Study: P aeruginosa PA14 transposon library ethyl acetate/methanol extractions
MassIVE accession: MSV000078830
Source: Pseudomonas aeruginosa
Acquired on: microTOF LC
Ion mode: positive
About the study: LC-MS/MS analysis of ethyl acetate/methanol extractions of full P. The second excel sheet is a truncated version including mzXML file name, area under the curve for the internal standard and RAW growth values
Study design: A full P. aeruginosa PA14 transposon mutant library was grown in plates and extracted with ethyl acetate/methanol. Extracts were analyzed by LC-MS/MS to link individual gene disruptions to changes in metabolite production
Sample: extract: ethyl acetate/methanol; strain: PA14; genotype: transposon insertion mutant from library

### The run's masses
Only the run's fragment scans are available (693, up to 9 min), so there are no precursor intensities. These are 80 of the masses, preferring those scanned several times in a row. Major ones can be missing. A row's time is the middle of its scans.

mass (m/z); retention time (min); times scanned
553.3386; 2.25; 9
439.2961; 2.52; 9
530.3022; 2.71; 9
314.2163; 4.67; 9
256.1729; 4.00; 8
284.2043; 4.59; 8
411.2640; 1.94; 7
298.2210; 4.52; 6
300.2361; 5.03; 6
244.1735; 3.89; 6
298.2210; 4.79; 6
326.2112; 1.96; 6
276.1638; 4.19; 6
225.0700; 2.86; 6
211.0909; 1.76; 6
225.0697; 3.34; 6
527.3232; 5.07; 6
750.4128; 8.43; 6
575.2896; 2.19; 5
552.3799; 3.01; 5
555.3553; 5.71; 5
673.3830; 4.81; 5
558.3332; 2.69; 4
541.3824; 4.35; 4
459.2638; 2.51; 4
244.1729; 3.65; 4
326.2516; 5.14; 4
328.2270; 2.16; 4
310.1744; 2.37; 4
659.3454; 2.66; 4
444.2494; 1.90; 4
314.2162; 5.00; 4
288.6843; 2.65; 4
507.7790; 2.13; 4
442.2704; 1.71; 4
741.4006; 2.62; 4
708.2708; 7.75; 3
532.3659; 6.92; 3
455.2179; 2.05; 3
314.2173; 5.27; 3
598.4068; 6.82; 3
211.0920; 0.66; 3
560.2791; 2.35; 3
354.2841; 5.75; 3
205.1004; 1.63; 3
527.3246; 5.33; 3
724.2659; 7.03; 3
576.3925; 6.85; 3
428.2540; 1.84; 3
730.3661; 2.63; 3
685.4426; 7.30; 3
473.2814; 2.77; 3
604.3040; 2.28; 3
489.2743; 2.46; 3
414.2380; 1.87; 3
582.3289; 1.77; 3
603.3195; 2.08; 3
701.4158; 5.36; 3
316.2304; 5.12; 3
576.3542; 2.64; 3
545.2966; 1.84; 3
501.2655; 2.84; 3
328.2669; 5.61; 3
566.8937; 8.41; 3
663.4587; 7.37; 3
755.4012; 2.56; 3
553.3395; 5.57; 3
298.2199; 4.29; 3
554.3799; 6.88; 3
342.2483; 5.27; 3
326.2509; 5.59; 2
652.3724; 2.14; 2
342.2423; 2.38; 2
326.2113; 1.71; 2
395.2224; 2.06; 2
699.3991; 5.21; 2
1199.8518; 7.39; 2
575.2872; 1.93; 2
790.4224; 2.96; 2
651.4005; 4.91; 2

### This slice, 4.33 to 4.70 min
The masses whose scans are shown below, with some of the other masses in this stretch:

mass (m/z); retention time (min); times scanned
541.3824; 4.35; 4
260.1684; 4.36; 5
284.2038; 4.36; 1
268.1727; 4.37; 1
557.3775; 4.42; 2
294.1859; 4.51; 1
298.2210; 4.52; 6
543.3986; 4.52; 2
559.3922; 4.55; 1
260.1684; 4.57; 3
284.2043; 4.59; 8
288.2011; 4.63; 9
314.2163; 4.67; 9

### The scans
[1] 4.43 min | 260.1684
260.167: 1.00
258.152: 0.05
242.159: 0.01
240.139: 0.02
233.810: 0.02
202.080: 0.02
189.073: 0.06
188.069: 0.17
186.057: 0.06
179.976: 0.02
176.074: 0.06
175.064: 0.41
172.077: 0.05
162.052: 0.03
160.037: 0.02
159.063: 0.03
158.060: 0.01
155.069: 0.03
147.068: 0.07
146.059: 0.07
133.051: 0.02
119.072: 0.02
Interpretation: C16H22NO2+; most likely C16H21NO2 as [M+H]+. No structure assigned.
Ranked candidates for C16H21NO2 [M+H]+: 0.24 2-heptyl-3-hydroxy-4(1H)-Quinolone, CCCCCCCc1nc2ccccc2c(O)c1O; 0.76 other
Peaks: 146.059 C9H8NO+ loss of C7H14O; 160.037 C9H6NO2+ loss of C7H16; 172.077 C11H10NO+ loss of C5H12O; 188.069 C11H10NO2+ loss of C5H12; 260.167 C16H22NO2+ (precursor)

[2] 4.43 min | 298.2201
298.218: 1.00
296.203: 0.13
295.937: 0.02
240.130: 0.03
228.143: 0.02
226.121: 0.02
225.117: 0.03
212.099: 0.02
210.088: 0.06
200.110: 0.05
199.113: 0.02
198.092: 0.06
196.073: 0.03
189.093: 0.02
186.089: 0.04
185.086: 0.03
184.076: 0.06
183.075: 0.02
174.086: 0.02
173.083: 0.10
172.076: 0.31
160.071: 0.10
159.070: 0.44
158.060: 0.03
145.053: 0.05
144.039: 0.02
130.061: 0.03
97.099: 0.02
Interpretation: [M+H]+ of C20H27NO; a weak lead is CCCCCCCCC=CCc1cc(=O)c2ccccc2[nH]1 or something close to it.
Peaks: 158.060 C10H8NO+ loss of C10H20; 172.076 C11H10NO+ loss of C9H18; 184.076 C12H10NO+ loss of C8H18; 186.089 C12H12NO+ loss of C8H16; 198.092 C13H12NO+ loss of C7H16; 199.113 C14H15O+ loss of C6H13N; 226.121 C15H16NO+ loss of C5H12; 298.218 C20H28NO+ (precursor)

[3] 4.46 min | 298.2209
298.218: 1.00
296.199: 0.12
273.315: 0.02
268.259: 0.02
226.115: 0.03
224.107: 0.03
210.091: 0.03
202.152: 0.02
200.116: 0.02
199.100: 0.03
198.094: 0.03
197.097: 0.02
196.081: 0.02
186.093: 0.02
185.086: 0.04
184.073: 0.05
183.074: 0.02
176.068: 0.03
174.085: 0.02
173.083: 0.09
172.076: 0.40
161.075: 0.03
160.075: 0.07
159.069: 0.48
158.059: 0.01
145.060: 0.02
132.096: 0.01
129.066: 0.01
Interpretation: [M+H]+ of C20H27NO; a weak lead is CCCCCCCCC=CCc1cc(=O)c2ccccc2[nH]1 or something close to it.
Peaks: 172.076 C11H10NO+ loss of C9H18; 186.093 C12H12NO+ loss of C8H16; 298.218 C20H28NO+ (precursor)

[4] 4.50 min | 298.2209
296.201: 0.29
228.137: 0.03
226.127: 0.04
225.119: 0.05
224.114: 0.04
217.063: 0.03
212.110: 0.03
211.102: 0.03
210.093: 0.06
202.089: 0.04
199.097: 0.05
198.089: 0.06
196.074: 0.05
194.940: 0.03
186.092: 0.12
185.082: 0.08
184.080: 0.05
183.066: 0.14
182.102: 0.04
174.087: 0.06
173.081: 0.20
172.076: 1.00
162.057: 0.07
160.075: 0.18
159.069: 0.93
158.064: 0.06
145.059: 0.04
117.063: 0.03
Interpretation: [M+H]+ of C20H27NO; a weak lead is CCCCCCCCC=CCc1cc(=O)c2ccccc2[nH]1 or something close to it. Class: Quinolines and derivatives.
Peaks: 160.075 C10H10NO+ loss of C10H18; 172.076 C11H10NO+ loss of C9H18; 186.092 C12H12NO+ loss of C8H16; 198.089 C13H12NO+ loss of C7H16

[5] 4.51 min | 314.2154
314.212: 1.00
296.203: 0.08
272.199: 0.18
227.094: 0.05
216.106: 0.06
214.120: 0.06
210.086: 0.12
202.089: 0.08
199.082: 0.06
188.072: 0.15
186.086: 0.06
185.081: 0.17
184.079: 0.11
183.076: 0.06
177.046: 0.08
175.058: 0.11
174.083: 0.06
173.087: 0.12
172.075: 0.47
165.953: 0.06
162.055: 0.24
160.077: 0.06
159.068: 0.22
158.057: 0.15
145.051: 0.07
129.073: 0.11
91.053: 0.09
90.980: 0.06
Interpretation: Best ion formula, uncertain: C20H28NO2+. This scan alone may not settle the call.
Ranked candidates for C20H27NO2 [M+H]+: 0.11 1-hydroxy-2-[(Z)-undec-4-enyl]quinolin-4-one, CCCCCCC=CCCCc1cc(=O)c2ccccc2n1O; 0.06 2-((Z)-undec-4'-enyl)-4-hydroxyquinoline N-oxide, CCCCCCC=CCCCc1cc(O)c2ccccc2[n+]1[O-]; 0.83 other
Peaks: 91.053 C7H7+; 160.077 C10H10NO+ loss of C10H18O; 162.055 C9H8NO2+ loss of C11H20; 172.075 C11H10NO+ loss of C9H18O; 188.072 C11H10NO2+ loss of C9H18; 202.089 C12H12NO2+ loss of C8H16; 214.120 C14H16NO+ loss of C6H12O; 272.199 C18H26NO+ loss of C2H2O; 296.203 C20H26NO+ loss of H2O; 314.212 C20H28NO2+ (precursor)

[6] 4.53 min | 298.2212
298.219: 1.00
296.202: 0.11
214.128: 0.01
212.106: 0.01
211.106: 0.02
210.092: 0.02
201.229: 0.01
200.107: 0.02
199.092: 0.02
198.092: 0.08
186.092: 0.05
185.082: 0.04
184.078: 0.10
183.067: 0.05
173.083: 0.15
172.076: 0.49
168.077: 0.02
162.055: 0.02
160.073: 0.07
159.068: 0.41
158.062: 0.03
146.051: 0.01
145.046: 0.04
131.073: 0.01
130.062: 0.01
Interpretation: [M+H]+ of C20H27NO; a weak lead is CCCCCCCCC=CCc1cc(=O)c2ccccc2[nH]1 or something close to it. Class: Quinolines and derivatives.
Peaks: 172.076 C11H10NO+ loss of C9H18; 186.092 C12H12NO+ loss of C8H16; 198.092 C13H12NO+ loss of C7H16; 200.107 C13H14NO+ loss of C7H14; 298.219 C20H28NO+ (precursor)

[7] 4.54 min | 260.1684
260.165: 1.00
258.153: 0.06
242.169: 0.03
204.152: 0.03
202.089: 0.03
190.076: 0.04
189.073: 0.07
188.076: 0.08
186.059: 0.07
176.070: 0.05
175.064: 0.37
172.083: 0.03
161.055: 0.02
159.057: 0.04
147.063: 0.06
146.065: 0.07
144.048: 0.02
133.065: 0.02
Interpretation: Likely calcium adduct ion: CaC15H26N+. This scan alone may not settle the call.

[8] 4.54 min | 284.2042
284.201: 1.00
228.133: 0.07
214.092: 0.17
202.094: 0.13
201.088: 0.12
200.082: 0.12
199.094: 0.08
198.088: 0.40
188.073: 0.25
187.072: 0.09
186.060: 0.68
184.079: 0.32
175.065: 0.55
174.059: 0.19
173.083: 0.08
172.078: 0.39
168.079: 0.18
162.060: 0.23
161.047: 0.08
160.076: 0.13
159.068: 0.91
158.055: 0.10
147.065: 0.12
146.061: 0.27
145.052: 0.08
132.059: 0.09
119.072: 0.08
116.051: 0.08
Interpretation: Best ion formula, uncertain: C19H26NO+. This scan alone may not settle the call. Much of the strong signal is not assigned to this ion.

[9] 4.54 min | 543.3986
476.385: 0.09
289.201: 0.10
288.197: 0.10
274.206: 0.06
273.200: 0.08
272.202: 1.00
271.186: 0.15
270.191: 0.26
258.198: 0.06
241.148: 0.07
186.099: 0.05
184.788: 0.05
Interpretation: Best ion formula, uncertain: C36H51N2O2+.
Peaks: 272.202 C18H26NO+; 288.197 C18H26NO2+; 476.385 C33H50NO+ loss of C3HNO

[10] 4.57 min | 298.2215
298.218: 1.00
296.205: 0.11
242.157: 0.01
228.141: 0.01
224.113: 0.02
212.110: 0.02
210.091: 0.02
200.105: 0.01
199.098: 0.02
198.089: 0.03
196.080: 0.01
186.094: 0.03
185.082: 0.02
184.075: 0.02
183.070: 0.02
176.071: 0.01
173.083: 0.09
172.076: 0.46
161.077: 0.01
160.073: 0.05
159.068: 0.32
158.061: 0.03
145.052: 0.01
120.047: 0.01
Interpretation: [M+H]+ of C20H27NO; a weak lead is CCCCCCCCC=CCc1cc(=O)c2ccccc2[nH]1 or something close to it.
Peaks: 158.061 C10H8NO+ loss of C10H20; 172.076 C11H10NO+ loss of C9H18; 184.075 C12H10NO+ loss of C8H18; 298.218 C20H28NO+ (precursor)

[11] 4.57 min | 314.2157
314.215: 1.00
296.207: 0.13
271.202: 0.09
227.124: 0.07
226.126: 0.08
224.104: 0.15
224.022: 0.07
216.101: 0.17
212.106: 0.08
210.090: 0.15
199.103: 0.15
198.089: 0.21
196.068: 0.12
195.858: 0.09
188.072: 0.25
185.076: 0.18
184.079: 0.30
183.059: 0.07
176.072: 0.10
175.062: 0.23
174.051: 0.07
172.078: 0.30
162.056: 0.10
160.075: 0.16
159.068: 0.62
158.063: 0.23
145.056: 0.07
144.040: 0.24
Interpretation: Best ion formula, uncertain: C20H28NO2+. This scan alone may not settle the call.

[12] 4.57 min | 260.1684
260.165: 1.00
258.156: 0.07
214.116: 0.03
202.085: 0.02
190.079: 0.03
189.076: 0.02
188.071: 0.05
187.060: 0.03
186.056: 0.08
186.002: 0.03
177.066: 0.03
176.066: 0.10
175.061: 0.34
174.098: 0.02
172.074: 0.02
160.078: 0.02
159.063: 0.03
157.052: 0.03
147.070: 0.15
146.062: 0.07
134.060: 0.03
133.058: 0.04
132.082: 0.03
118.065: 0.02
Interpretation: Likely calcium adduct ion: CaC15H26N+. This scan alone may not settle the call.

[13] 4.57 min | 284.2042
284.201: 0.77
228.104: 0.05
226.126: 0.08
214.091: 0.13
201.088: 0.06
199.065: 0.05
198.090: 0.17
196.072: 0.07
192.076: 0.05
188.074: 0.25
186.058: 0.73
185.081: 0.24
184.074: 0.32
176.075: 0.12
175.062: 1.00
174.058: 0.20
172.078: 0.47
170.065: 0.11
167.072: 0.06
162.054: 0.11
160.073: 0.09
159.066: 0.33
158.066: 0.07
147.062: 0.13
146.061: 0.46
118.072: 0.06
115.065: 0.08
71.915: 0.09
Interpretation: Likely calcium adduct ion: CaC13H30N3O+.

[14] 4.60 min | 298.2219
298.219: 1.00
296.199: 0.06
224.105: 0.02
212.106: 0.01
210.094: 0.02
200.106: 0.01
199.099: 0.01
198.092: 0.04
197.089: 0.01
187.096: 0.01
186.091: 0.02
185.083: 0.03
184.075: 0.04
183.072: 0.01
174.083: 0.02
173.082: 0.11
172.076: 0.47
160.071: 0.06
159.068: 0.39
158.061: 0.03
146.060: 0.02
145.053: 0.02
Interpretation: [M+H]+ of C20H27NO; a weak lead is CCCCCCCCC=CCc1cc(=O)c2ccccc2[nH]1 or something close to it.
Peaks: 158.061 C10H8NO+ loss of C10H20; 172.076 C11H10NO+ loss of C9H18; 184.075 C12H10NO+ loss of C8H18; 186.091 C12H12NO+ loss of C8H16; 198.092 C13H12NO+ loss of C7H16; 298.219 C20H28NO+ (precursor)

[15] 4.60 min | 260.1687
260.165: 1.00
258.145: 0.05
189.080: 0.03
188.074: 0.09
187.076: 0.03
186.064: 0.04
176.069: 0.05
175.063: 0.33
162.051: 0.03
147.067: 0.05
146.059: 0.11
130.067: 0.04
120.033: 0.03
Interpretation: Tentatively 2-heptyl-3-hydroxy-4(1H)-Quinolone, CCCCCCCc1nc2ccccc2c(O)c1O (C16H21NO2, [M+H]+).
Ranked candidates for C16H21NO2 [M+H]+: 0.54 2-heptyl-3-hydroxy-4(1H)-Quinolone, CCCCCCCc1nc2ccccc2c(O)c1O; 0.46 other
Peaks: 146.059 C9H8NO+ loss of C7H14O; 187.076 C12H11O2+ loss of C4H11N; 260.165 C16H22NO2+ (precursor)

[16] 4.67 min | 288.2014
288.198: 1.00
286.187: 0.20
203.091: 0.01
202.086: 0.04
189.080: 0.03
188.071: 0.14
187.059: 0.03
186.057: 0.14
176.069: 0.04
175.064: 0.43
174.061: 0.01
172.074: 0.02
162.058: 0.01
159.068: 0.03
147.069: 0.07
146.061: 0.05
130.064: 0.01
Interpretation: Likely magnesium adduct ion: MgC14H29N2ONa+.

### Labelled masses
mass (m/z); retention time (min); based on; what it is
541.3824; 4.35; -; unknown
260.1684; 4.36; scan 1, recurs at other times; probably C16H21NO2 [M+H]+ (perhaps background, or a peak's tail)
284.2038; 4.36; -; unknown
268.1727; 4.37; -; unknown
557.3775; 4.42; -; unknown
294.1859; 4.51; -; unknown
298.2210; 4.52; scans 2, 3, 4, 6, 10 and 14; tentatively CCCCCCCCC=CCc1cc(=O)c2ccccc2[nH]1 or an isomer, C20H27NO [M+H]+
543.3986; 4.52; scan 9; tentatively C36H51N2O2+
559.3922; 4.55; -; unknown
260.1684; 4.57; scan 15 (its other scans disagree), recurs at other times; tentatively 2-heptyl-3-hydroxy-4(1H)-Quinolone, C16H21NO2 [M+H]+ (perhaps background, or a peak's tail)
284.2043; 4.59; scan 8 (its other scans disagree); tentatively C19H26NO+ (the spectrum may be mixed)
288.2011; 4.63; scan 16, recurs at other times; probably a magnesium adduct ion (perhaps background, or a peak's tail)
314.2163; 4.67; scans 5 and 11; tentatively C20H28NO2+